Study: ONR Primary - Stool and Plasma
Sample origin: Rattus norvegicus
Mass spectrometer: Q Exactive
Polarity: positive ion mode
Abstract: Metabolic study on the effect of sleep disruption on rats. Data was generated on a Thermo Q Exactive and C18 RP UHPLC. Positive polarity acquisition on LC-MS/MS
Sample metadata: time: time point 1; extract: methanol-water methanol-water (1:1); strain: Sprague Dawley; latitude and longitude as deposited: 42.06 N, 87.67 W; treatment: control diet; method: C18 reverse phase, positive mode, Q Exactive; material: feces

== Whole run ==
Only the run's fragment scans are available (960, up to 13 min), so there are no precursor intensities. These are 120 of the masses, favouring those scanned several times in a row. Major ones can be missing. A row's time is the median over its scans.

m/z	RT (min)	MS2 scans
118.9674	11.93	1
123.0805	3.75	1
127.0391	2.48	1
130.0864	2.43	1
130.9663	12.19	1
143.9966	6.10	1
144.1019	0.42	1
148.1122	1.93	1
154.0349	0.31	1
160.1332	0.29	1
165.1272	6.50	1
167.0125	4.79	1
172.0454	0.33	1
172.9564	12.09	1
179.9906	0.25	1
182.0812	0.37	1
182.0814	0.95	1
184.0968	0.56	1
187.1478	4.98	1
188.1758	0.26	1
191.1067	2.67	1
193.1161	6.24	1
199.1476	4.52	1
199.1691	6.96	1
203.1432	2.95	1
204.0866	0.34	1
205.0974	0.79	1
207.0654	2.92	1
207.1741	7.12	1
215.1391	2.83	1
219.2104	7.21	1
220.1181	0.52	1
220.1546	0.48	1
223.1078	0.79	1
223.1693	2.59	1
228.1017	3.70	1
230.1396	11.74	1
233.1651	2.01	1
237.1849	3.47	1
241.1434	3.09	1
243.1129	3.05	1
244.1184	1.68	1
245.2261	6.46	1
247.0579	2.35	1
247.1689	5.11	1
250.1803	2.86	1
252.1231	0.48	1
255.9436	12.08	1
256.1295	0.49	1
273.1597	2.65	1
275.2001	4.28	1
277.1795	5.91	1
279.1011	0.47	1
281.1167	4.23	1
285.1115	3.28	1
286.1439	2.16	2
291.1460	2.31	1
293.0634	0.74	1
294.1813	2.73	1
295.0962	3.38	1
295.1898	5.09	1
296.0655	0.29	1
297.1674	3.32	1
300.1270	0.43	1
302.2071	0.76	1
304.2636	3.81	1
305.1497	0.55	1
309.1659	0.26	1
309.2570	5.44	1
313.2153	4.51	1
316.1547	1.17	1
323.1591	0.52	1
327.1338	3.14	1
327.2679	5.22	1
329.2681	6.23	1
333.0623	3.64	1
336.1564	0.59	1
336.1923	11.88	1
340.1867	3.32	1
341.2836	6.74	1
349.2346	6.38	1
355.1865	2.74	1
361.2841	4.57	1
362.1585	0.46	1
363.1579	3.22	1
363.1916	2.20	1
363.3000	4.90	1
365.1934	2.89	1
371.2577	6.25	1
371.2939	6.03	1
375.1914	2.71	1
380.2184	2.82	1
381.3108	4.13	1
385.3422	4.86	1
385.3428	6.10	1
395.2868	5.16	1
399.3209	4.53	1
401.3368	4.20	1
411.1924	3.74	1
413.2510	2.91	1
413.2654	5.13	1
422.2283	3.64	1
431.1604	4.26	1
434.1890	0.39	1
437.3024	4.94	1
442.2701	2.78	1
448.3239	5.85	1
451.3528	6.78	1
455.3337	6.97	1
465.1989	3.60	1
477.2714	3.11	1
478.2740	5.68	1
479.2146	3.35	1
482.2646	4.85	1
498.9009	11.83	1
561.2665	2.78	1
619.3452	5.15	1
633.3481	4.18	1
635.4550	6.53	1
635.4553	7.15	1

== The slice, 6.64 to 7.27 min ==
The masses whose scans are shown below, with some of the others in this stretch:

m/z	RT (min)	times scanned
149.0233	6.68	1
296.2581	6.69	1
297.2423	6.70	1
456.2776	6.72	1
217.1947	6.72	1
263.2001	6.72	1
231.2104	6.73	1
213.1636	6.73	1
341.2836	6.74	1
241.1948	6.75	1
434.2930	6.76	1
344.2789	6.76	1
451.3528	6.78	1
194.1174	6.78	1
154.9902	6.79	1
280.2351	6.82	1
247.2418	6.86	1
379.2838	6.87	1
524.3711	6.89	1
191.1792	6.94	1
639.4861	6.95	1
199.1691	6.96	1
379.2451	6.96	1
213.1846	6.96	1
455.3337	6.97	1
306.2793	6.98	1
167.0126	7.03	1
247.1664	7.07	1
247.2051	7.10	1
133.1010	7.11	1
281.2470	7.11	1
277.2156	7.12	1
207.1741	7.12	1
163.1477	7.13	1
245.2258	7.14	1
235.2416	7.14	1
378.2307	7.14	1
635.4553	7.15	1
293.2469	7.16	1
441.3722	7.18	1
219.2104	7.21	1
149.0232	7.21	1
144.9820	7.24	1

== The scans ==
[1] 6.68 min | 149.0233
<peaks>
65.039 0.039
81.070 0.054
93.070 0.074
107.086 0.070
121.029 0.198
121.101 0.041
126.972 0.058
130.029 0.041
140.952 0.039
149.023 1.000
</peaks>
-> Best ion formula, uncertain: C8H5O3+.

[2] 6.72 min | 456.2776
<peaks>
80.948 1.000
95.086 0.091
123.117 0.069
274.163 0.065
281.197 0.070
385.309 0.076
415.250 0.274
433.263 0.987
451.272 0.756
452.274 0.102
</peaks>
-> Best ion formula, uncertain: C22H43NNaO5S+. This ion alone may not settle the call. Much of the strong signal is not assigned to this ion.

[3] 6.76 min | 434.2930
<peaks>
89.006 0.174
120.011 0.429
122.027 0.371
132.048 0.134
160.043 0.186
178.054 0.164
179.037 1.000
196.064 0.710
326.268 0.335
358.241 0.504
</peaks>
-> [M+H]+ of C22H43NO5S; a weak lead is CCCCCCCCCCCCCCCC(=O)NC(CSCC(O)CO)C(=O)O or something close to it. Class: Carboxylic acids and derivatives.
Peak formulas, by exact mass:
- 89.006 C3H5OS+
- 120.011 C3H6NO2S+
- 122.027 C3H8NO2S+
- 132.048 C5H10NOS+
- 160.043 C6H10NO2S+
- 178.054 C6H12NO3S+
- 179.037 C6H11O4S+
- 196.064 C6H14NO4S+
- 358.241 C19H36NO3S+ (C3H8O2 lost)

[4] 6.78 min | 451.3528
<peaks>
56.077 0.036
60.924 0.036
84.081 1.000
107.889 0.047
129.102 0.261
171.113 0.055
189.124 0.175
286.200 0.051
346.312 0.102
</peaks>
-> C26H47N2O4+; most likely C26H46N2O4 as [M+H]+. No structure assigned. Class: Carboxylic acids and derivatives.
Peak formulas, by exact mass:
- 84.081 C5H10N+
- 129.102 C6H13N2O+
- 171.113 C8H15N2O2+
- 189.124 C8H17N2O3+
- 346.312 C23H40NO+

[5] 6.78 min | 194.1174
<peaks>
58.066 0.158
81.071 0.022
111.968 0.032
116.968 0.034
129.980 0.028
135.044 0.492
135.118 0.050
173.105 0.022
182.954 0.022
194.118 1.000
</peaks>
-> [M]+ of C11H16NO2; best candidate, uncertain: (4-carboxyphenyl)methyl-trimethylazanium, C[N+](C)(C)Cc1ccc(C(=O)O)cc1.
Peak formulas, by exact mass:
- 58.066 C3H8N+
- 81.071 C6H9+
- 135.044 C8H7O2+ (C3H9N lost)
- 135.118 C10H15+ (CHNO2 lost)
- 194.118 C11H16NO2+ precursor
Structure candidates for C11H16NO2 [M]+, most likely first:
- (4-carboxyphenyl)methyl-trimethylazanium, C[N+](C)(C)Cc1ccc(C(=O)O)cc1 56%
- (3-carboxyphenyl)methyl-trimethylazanium, C[N+](C)(C)Cc1cccc(C(=O)O)c1 6%
- other 38%

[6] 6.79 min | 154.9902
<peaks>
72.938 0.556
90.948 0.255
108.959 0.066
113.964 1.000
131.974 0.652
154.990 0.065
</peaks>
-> Reads as inorganic or metal-containing ion.

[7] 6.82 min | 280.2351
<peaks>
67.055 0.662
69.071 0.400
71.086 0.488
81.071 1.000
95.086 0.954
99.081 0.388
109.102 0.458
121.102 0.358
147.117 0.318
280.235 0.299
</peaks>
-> Best ion formula, uncertain: C18H31O2+. The selected precursor is its M+1 isotope peak.

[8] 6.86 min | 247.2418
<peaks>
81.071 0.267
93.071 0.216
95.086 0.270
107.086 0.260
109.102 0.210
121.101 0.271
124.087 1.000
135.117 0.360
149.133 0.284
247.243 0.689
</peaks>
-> Ion formula C18H31+; adduct and structure open.
Peak formulas, by exact mass:
- 81.071 C6H9+
- 93.071 C7H9+
- 95.086 C7H11+
- 107.086 C8H11+
- 109.102 C8H13+
- 121.101 C9H13+
- 135.117 C10H15+
- 149.133 C11H17+ (C7H14 lost)
- 247.243 C18H31+ precursor
Structure candidates, most likely first:
- octadeca-7,9,12-trien-6-ol, CCCCCC=CCC=CC=CC(O)CCCCC as [M+H-H2O]+ 16%
- octadeca-9,12,15-trien-8-ol, CCC=CCC=CCC=CC(O)CCCCCCC as [M+H-H2O]+ 8%
- octadeca-3,6,9,12-tetraene, CCC=CCC=CCC=CCC=CCCCCC as [M+H]+ 6%
- other 70%

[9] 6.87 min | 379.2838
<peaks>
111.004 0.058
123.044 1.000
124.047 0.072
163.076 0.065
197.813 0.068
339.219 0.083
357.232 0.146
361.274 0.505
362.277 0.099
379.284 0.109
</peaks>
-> C23H39O4+; most likely C23H38O4 as [M+H]+. No structure assigned. A better scan would help confirm this.
Peak formulas, by exact mass:
- 123.044 C7H7O2+
- 163.076 C10H11O2+
- 361.274 C23H37O3+ (H2O lost)
- 379.284 C23H39O4+ precursor

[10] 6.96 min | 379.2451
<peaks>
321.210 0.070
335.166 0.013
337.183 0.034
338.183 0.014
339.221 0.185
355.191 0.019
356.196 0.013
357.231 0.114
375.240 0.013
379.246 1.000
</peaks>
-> Ion formula C20H36NaO5+; adduct and structure open. This ion alone may not settle the call.

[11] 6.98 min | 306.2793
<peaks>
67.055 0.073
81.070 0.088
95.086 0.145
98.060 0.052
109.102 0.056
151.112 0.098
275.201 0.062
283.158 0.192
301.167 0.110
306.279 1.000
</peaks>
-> Ion formula C20H36NO+; adduct and structure open. A better scan would help confirm this.
Peak formulas, by exact mass:
- 67.055 C5H7+
- 81.070 C6H9+
- 95.086 C7H11+
- 98.060 C5H8NO+
- 109.102 C8H13+
- 151.112 C10H15O+
- 306.279 C20H36NO+ precursor

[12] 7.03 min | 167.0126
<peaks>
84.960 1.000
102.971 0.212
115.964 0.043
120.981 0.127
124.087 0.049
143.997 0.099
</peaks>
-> Reads as inorganic or metal-containing ion.

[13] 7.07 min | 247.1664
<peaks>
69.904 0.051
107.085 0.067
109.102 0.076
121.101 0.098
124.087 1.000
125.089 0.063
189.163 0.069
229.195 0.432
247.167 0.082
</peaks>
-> Ion formula C12H19N6+; adduct and structure open. A better scan would help confirm this.
Peak formulas, by exact mass:
- 107.085 C8H11+
- 109.102 C8H13+
- 124.087 C6H10N3+
- 247.167 C12H19N6+ precursor

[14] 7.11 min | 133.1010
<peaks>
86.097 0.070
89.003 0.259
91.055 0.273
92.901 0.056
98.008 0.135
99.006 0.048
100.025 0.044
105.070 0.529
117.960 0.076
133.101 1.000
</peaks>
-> Losses from the precursor: C2H4 to 105.070, C3H6 to 91.055. By mass alone: 105.070 C8H9+, 91.055 C7H7+. Possible markers: 91.055 (benzyl or tropylium).

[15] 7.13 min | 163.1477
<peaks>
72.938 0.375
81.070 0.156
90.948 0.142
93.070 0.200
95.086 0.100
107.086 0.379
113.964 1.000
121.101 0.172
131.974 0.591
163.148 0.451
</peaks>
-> Ion formula C12H19+; adduct and structure open. A better scan would help confirm this. Much of the strong signal is not assigned to this ion.

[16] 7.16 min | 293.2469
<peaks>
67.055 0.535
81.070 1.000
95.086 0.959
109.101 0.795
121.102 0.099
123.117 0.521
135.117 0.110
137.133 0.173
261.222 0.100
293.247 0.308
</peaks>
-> Tentatively the lipid FA 18:3 methyl ester (C19H32O2, [M+H]+).
Peak formulas, by exact mass:
- 67.055 C5H7+
- 81.070 C6H9+
- 95.086 C7H11+
- 109.101 C8H13+
- 121.102 C9H13+
- 123.117 C9H15+
- 135.117 C10H15+
- 137.133 C10H17+
- 261.222 C18H29O+ (CH4O lost)
- 293.247 C19H33O2+ precursor

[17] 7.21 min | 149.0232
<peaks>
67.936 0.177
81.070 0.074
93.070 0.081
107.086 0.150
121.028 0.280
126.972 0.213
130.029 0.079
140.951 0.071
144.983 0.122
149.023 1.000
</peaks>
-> Best ion formula, uncertain: C8H5O3+.

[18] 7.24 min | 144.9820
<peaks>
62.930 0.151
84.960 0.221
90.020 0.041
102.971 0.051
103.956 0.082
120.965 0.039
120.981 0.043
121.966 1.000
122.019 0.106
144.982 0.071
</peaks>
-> Reads as inorganic or metal-containing ion.

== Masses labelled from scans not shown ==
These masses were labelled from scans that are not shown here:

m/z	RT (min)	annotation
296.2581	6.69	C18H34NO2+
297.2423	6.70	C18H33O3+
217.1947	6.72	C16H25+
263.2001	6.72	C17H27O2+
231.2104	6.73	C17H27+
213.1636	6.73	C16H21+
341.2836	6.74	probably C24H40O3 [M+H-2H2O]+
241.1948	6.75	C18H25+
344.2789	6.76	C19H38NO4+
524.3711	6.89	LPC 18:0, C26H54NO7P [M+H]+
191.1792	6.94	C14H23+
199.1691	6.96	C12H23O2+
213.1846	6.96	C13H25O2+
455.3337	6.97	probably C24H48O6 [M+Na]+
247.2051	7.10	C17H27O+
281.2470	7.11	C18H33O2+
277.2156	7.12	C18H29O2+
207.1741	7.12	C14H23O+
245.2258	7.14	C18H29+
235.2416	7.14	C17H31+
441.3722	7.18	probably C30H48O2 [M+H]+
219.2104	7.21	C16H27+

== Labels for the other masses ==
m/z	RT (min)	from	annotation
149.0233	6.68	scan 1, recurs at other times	tentatively C8H5O3+ (perhaps background, or a peak's tail)
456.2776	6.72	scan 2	tentatively C22H43NNaO5S+ (the spectrum may be mixed)
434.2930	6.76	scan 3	tentatively CCCCCCCCCCCCCCCC(=O)NC(CSCC(O)CO)C(=O)O or an isomer, C22H43NO5S [M+H]+
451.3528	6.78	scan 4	probably C26H46N2O4 [M+H]+
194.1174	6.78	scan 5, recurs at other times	tentatively (4-carboxyphenyl)methyl-trimethylazanium, C11H16NO2 [M]+, usually a lab contaminant (perhaps background, or a peak's tail)
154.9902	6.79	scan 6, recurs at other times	probably an inorganic or metal-containing ion (perhaps background, or a peak's tail)
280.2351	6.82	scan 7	perhaps an isotope peak of C18H31O2+
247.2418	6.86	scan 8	C18H31+
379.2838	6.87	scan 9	probably C23H38O4 [M+H]+
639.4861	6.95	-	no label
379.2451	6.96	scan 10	probably C20H36NaO5+
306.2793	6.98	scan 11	probably C20H36NO+
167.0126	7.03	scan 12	probably an inorganic or metal-containing ion
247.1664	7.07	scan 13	probably C12H19N6+
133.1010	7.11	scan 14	no label
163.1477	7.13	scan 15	probably C12H19+ (the spectrum may be mixed)
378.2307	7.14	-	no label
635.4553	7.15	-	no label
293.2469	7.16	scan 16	tentatively FA 18:3 methyl ester, C19H32O2 [M+H]+
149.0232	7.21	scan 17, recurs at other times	tentatively C8H5O3+ (perhaps background, or a peak's tail)
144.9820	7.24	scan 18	probably an inorganic or metal-containing ion